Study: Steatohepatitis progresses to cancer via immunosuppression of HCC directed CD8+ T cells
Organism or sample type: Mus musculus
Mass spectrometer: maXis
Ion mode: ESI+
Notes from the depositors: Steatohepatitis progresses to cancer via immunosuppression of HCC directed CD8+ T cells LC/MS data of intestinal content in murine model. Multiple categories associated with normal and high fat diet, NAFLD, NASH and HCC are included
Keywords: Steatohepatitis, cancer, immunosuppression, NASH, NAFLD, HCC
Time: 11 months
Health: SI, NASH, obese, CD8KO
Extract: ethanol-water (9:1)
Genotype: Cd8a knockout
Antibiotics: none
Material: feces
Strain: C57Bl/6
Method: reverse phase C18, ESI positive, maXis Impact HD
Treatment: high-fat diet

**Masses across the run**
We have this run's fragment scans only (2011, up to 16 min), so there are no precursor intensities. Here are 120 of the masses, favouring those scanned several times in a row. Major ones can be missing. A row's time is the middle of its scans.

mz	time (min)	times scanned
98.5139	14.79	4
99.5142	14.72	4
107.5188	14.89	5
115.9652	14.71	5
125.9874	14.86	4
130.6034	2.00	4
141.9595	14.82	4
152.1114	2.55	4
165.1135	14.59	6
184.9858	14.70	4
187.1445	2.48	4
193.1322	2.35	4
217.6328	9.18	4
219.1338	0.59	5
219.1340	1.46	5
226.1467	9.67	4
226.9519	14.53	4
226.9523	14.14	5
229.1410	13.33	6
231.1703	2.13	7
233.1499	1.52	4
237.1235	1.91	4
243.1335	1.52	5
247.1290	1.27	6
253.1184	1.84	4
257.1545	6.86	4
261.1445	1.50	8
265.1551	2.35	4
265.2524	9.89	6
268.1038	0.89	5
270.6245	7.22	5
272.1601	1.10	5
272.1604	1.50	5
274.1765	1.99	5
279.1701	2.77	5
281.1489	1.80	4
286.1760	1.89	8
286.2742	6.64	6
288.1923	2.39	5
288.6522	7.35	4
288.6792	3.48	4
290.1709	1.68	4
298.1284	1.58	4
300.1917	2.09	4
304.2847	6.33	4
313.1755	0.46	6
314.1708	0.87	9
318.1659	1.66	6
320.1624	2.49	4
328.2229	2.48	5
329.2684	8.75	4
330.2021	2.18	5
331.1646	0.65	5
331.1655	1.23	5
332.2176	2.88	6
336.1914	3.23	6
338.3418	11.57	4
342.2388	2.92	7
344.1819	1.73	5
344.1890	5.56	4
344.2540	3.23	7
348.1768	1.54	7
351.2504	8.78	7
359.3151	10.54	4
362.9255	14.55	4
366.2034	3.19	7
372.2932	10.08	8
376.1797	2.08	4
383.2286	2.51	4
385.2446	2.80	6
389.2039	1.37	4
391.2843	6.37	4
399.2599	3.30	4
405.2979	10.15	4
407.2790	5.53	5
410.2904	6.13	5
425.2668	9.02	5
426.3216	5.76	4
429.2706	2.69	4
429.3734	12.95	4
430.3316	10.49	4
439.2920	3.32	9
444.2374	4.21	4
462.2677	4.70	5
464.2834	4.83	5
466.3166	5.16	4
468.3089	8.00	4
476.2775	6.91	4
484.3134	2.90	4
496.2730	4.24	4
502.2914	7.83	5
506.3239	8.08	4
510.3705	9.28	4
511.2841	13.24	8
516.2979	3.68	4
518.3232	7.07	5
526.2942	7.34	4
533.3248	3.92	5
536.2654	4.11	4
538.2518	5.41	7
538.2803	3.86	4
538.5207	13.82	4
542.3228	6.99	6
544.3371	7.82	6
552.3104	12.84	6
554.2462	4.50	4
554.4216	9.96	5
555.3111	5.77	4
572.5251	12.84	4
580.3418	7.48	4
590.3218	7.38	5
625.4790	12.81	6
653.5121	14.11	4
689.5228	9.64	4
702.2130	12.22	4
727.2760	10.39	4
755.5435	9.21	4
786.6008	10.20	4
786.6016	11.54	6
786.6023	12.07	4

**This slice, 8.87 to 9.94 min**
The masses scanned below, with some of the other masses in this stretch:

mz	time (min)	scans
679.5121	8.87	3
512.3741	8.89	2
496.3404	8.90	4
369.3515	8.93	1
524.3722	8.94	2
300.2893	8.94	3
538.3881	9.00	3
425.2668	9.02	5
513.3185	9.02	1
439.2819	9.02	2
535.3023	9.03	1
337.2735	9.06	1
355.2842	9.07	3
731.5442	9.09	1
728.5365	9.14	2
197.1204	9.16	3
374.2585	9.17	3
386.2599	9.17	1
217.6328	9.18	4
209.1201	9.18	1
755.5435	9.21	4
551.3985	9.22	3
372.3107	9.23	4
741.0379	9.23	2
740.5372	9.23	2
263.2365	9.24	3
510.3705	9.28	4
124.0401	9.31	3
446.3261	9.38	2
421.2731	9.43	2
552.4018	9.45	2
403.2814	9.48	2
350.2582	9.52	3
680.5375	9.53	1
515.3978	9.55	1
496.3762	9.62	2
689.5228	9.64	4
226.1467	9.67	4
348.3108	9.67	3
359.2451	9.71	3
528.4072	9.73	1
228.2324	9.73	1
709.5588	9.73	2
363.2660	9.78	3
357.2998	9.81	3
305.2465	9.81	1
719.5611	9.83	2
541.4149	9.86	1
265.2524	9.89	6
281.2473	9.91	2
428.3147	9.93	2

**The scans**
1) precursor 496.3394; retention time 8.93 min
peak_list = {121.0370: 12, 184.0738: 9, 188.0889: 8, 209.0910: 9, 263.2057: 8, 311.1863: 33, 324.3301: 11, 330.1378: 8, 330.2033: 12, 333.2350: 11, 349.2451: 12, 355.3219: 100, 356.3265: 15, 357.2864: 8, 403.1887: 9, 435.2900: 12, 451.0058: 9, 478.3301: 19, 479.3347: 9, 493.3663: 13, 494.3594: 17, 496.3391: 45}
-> Ion formula C24H51NO7P+; adduct and structure open. (p = 0.98). Class: Glycerophospholipids.
Peaks:
184.0738 C5H15NO4P+
355.3219 C22H43O3+ loss of C2H8NO4P
435.2900 C22H44O6P+ loss of C2H7NO
478.3301 C24H49NO6P+ loss of H2O
496.3391 C24H51NO7P+ precursor

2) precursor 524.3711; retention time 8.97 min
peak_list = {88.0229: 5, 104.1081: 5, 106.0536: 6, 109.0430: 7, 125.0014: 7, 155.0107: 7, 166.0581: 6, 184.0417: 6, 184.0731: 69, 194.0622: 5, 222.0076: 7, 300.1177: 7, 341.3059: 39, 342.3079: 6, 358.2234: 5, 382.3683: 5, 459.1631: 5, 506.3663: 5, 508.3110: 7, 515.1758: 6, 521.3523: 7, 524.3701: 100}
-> [M+H]+ of LPC 18:0, C26H54NO7P (rule-based lipid annotation). Branching and the place of the chain on the backbone are not determined.
Peaks:
104.1081 C5H14NO+
155.0107 C3H8O5P+
184.0731 C5H15NO4P+
341.3059 C21H41O3+ loss of C5H14NO4P
382.3683 C24H48NO2+ loss of C2H7O5P
524.3701 C26H55NO7P+ precursor

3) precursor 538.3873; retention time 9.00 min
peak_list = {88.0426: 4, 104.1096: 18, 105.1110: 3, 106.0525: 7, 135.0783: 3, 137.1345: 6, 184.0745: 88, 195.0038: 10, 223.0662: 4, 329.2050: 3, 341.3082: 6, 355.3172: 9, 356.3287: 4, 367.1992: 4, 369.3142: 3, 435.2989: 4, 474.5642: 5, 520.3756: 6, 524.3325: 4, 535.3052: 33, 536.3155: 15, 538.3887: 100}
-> Likely the lipid LPC 19:0 (C27H56NO7P, [M+H]+). (p = 0.74).
Peaks:
184.0745 C5H15NO4P+
520.3756 C27H55NO6P+ loss of H2O
538.3887 C27H57NO7P+ precursor

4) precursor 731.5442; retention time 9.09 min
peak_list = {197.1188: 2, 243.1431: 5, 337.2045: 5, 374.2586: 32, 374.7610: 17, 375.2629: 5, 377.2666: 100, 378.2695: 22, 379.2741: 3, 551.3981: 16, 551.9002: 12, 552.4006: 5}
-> Ion formula C42H76NaO8+; adduct and structure open. (p = 0.99).
Peaks:
377.2666 C21H38NaO4+
551.3981 C32H55O7+ loss of C10H21NaO

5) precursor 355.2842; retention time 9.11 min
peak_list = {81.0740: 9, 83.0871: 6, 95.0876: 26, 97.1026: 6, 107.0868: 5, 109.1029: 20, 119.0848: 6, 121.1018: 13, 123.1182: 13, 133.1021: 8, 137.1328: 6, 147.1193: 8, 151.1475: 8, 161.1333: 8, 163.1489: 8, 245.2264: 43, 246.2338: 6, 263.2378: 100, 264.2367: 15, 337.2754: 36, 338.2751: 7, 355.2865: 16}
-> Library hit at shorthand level: MG 18:2 | C21H38O4 | [M+H]+. The chain is known only by its carbons and double bonds. Belongs to monoacylglycerol.
Peaks:
107.0868 C8H11+
121.1018 C9H13+
123.1182 C9H15+
133.1021 C10H13+
137.1328 C10H17+
161.1333 C12H17+
163.1489 C12H19+ loss of C9H20O4
245.2264 C18H29+
263.2378 C18H31O+ loss of C3H8O3
337.2754 C21H37O3+ loss of H2O
355.2865 C21H39O4+ precursor

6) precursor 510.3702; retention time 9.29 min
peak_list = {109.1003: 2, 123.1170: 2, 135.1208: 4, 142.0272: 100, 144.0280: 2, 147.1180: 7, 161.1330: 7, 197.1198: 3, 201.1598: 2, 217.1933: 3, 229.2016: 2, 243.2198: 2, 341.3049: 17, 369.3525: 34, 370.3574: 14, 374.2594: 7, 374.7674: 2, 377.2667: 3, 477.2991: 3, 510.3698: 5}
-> Likely CC(C)CCCC(C)C1CCC2C3CC=C4CC(OP(=O)(O)OCCN)CCC4(C)C3CCC12C or a close isomer (C29H52NO4P, [M+H]+). (p = 0.74). Class: Steroids and steroid derivatives.
Peaks:
142.0272 C2H9NO4P+
147.1180 C11H15+
161.1330 C12H17+
369.3525 C27H45+ loss of C2H8NO4P
510.3698 C29H53NO4P+ precursor
Possible structures for C29H52NO4P [M+H]+ (probability):
CC(C)CCCC(C)C1CCC2C3CC=C4CC(OP(=O)(O)OCCN)CCC4(C)C3CCC12C: 34%
not listed: 66%

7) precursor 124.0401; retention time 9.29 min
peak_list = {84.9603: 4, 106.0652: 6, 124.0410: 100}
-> Best ion formula, uncertain: C6H6NO2+. This scan alone may not settle the call.

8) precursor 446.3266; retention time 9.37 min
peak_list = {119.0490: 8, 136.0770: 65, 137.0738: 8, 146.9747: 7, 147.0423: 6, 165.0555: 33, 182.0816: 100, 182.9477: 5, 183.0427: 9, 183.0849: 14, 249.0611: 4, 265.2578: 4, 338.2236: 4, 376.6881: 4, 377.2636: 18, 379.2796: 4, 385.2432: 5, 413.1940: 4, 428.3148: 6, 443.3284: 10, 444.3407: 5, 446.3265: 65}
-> Ion formula C27H44NO4+; adduct and structure open. (p = 0.98). Class: Carboxylic acids and derivatives. This scan alone may not settle the call.
Peaks:
119.0490 C8H7O+
136.0770 C8H10NO+
165.0555 C9H9O3+
182.0816 C9H12NO3+
446.3265 C27H44NO4+ precursor

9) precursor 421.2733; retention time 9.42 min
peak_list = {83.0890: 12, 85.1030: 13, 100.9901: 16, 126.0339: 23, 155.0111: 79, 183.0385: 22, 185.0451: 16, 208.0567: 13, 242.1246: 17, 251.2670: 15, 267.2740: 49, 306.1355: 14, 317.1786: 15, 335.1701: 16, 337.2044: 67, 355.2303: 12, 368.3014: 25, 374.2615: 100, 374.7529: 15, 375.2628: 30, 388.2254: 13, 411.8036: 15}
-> Best ion formula, uncertain: C21H42O6P+. This scan alone may not settle the call. Much of the strong signal is not assigned to this ion.

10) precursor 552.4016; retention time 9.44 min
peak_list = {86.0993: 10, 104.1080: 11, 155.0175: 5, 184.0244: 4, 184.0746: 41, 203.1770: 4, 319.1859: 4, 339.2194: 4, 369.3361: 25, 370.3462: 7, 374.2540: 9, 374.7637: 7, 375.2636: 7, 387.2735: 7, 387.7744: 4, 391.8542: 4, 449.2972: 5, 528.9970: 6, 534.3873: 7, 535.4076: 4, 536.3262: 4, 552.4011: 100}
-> [M+H]+ of LPC 20:0, C28H58NO7P (rule-based lipid annotation). The spectrum gives chain length, not branching or attachment site.
Peaks:
104.1080 C5H14NO+
184.0746 C5H15NO4P+
369.3361 C23H45O3+ loss of C5H14NO4P
552.4011 C28H59NO7P+ precursor

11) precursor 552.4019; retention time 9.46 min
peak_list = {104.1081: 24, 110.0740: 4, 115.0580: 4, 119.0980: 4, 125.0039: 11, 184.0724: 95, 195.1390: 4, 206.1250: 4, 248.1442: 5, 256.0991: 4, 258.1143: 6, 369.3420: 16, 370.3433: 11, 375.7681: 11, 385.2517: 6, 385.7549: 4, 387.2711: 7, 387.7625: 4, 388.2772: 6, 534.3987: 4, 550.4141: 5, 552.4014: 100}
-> Ion formula C28H59NO7P+; adduct and structure open.

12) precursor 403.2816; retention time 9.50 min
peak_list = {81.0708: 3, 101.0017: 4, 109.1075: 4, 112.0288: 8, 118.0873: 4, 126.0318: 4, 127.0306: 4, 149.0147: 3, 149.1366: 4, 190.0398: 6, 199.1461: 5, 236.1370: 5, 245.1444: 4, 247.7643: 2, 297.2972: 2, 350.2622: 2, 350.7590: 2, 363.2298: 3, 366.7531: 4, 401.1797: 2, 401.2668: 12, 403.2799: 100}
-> Small ions: 118.0873 C5H12NO2+, 81.0708 C6H9+. No confident formula. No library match.

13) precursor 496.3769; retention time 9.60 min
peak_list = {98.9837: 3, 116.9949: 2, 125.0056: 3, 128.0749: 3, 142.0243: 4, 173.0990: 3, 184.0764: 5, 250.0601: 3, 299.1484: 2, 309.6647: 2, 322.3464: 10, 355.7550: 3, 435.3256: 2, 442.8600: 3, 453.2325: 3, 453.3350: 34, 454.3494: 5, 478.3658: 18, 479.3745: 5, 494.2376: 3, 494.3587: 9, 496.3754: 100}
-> Best ion formula, uncertain: C25H55NO6P+. This scan alone may not settle the call. (p = 0.77).
Peaks:
98.9837 H4O4P+
322.3464 C22H44N+
435.3256 C23H48O5P+ loss of C2H7NO
453.3350 C23H50O6P+ loss of C2H5N
478.3658 C25H53NO5P+ loss of H2O
496.3754 C25H55NO6P+ precursor

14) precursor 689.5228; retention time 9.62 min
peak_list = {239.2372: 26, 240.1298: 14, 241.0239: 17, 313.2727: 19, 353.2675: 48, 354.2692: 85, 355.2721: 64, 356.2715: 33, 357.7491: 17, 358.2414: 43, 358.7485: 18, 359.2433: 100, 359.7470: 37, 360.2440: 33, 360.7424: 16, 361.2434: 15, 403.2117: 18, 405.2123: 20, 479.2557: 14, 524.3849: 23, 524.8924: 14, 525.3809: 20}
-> No confident formula. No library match.

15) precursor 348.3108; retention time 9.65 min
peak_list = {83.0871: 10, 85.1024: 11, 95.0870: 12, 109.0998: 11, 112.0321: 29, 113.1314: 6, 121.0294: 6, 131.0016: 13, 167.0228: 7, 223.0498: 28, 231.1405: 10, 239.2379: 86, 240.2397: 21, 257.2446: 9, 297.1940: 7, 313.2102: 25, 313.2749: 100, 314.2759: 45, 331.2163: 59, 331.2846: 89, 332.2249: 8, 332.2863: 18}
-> Tentatively the lipid MG 16:0 (C19H38O4, [M+NH4]+). This scan alone may not settle the call. (p = 0.52).
Peaks:
85.1024 C6H13+
239.2379 C16H31O+
313.2749 C19H37O3+ loss of H2O + NH3
331.2846 C19H39O4+ loss of NH3

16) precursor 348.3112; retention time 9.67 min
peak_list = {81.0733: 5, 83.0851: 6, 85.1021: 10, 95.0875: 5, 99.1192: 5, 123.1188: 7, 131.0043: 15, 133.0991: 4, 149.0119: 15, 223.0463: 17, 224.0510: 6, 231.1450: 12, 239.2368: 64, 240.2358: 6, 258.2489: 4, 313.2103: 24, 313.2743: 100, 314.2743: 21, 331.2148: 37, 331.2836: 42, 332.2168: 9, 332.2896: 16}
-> Ion formula C19H42NO4+; adduct and structure open. This scan alone may not settle the call.

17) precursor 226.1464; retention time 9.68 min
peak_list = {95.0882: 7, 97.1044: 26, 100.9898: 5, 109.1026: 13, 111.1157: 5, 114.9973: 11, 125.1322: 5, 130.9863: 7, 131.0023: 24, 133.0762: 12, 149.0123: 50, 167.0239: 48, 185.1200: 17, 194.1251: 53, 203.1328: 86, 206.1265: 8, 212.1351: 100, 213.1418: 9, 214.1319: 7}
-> Mass differences fit C5H7NO3 to 97.1044. No confident formula. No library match.

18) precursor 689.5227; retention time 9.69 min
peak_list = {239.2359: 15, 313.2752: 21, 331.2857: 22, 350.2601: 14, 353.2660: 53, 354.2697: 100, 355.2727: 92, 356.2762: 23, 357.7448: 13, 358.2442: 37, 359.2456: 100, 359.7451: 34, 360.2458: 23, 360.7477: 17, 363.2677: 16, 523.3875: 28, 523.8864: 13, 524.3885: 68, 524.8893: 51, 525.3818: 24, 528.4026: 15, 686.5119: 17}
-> Tentative formulas, best first: C37H74N2O7P+ 0.17. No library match.

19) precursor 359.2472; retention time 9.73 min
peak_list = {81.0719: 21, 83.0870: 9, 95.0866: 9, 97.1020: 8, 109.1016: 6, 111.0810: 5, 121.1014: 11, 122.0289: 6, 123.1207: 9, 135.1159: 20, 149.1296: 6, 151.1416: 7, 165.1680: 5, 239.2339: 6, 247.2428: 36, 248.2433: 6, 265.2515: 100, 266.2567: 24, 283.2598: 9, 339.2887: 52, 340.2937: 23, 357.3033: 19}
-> Small ions: 121.1014 C9H13+, 109.1016 C8H13+, 97.1020 C7H13+, 95.0866 C7H11+. No confident formula. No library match.

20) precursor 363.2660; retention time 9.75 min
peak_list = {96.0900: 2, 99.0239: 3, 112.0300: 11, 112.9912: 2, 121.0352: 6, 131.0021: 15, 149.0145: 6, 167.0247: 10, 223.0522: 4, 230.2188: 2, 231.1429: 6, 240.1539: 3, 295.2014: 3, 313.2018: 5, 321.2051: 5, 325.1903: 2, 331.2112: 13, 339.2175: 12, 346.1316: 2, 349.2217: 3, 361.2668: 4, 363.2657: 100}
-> No confident formula. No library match.

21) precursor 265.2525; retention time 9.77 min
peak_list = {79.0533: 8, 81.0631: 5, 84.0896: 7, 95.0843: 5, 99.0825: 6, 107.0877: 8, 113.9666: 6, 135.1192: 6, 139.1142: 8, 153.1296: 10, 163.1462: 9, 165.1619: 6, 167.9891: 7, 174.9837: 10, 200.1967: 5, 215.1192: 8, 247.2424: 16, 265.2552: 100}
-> Ion formula C18H33O+; adduct and structure open.

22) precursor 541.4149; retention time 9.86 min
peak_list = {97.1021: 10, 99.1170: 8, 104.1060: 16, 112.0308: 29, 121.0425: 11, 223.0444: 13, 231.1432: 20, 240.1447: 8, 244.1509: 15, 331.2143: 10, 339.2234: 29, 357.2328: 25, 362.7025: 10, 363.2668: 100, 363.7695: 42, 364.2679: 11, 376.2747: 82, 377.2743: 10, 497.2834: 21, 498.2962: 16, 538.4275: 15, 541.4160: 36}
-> Small ions: 99.1170 C7H15+, 97.1021 C7H13+. No confident formula. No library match.

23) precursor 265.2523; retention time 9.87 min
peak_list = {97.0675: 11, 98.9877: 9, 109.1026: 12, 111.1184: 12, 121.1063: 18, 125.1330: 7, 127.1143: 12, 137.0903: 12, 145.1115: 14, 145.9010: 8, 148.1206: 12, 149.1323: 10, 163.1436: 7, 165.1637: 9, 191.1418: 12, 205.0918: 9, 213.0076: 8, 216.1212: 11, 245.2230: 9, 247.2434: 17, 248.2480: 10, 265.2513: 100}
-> Mass differences fit H2O to 247.2434. Small ions: 165.1637 C12H21+, 149.1323 C11H17+, 125.1330 C9H17+. No confident formula. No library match.

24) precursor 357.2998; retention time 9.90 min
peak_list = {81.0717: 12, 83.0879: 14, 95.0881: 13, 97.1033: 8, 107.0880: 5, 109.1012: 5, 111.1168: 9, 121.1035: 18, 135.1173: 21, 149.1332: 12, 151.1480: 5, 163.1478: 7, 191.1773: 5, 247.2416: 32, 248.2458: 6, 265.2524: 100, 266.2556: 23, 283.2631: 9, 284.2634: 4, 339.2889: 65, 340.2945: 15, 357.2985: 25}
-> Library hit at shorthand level: MG 18:1 | C21H40O4 | [M+H]+. Double-bond position and branching are not determined. Belongs to monoacylglycerol.
Peaks:
109.1012 C8H13+
111.1168 C8H15+
135.1173 C10H15+
149.1332 C11H17+
151.1480 C11H19+
163.1478 C12H19+
247.2416 C18H31+
265.2524 C18H33O+ loss of C3H8O3
283.2631 C18H35O2+ loss of C3H6O2
339.2889 C21H39O3+ loss of H2O
357.2985 C21H41O4+ precursor

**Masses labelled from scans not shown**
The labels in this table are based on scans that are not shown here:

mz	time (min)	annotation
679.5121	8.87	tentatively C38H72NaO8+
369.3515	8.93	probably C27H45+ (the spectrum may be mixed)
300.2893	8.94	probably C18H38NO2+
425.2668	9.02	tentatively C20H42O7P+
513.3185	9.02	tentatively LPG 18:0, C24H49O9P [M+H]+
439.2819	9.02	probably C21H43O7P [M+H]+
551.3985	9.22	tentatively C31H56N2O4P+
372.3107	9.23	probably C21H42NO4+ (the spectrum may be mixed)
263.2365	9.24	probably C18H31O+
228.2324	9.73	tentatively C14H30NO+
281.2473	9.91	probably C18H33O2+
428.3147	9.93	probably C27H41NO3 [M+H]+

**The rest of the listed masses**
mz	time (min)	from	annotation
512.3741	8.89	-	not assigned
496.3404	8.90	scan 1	C24H51NO7P+
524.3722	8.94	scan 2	LPC 18:0, C26H54NO7P [M+H]+
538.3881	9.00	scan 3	likely LPC 19:0, C27H56NO7P [M+H]+, often an added standard
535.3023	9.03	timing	probably [M+Na]+ of the molecule that gives 513.3185 (tentatively LPG 18:0)
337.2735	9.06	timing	probably [M+H-H2O]+ of the molecule that gives 355.2842 (putatively MG 18:2)
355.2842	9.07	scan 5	putatively MG 18:2, C21H38O4 [M+H]+
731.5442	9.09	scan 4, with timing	probably [2M+Na]+ of the molecule that gives 355.2842 (putatively MG 18:2)
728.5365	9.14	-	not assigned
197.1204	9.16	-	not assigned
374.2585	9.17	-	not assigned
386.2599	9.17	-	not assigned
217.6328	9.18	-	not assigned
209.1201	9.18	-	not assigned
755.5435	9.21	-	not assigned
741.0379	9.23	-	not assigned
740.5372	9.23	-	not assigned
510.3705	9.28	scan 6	likely CC(C)CCCC(C)C1CCC2C3CC=C4CC(OP(=O)(O)OCCN)CCC4(C)C3CCC12C or an isomer, C29H52NO4P [M+H]+
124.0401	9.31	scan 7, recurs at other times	tentatively C6H6NO2+ (perhaps background, or a peak's tail)
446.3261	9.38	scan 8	probably C27H44NO4+
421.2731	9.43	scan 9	tentatively C21H42O6P+ (the spectrum may be mixed)
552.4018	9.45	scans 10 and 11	LPC 20:0, C28H58NO7P [M+H]+
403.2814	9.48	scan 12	not assigned
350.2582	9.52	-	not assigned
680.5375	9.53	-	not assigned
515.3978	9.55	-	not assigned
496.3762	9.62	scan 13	tentatively C25H55NO6P+
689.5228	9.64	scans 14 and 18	not assigned
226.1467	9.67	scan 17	not assigned
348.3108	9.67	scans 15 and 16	tentatively MG 16:0, C19H38O4 [M+NH4]+
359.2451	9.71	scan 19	not assigned
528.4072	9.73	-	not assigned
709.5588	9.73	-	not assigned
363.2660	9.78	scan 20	not assigned
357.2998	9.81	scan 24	putatively MG 18:1, C21H40O4 [M+H]+
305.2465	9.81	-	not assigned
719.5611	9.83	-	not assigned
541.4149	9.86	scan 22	not assigned
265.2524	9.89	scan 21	probably C18H33O+

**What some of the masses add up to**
- At 9.02 min, 2 masses probably come from one molecule, tentatively LPG 18:0 (C24H49O9P): 513.3185 [M+H]+ and 535.3023 [M+Na]+.
- At 9.07 min, 3 masses probably come from one molecule, putatively MG 18:2 (C21H38O4): 355.2842 [M+H]+, 337.2735 [M+H-H2O]+ and 731.5442 [2M+Na]+.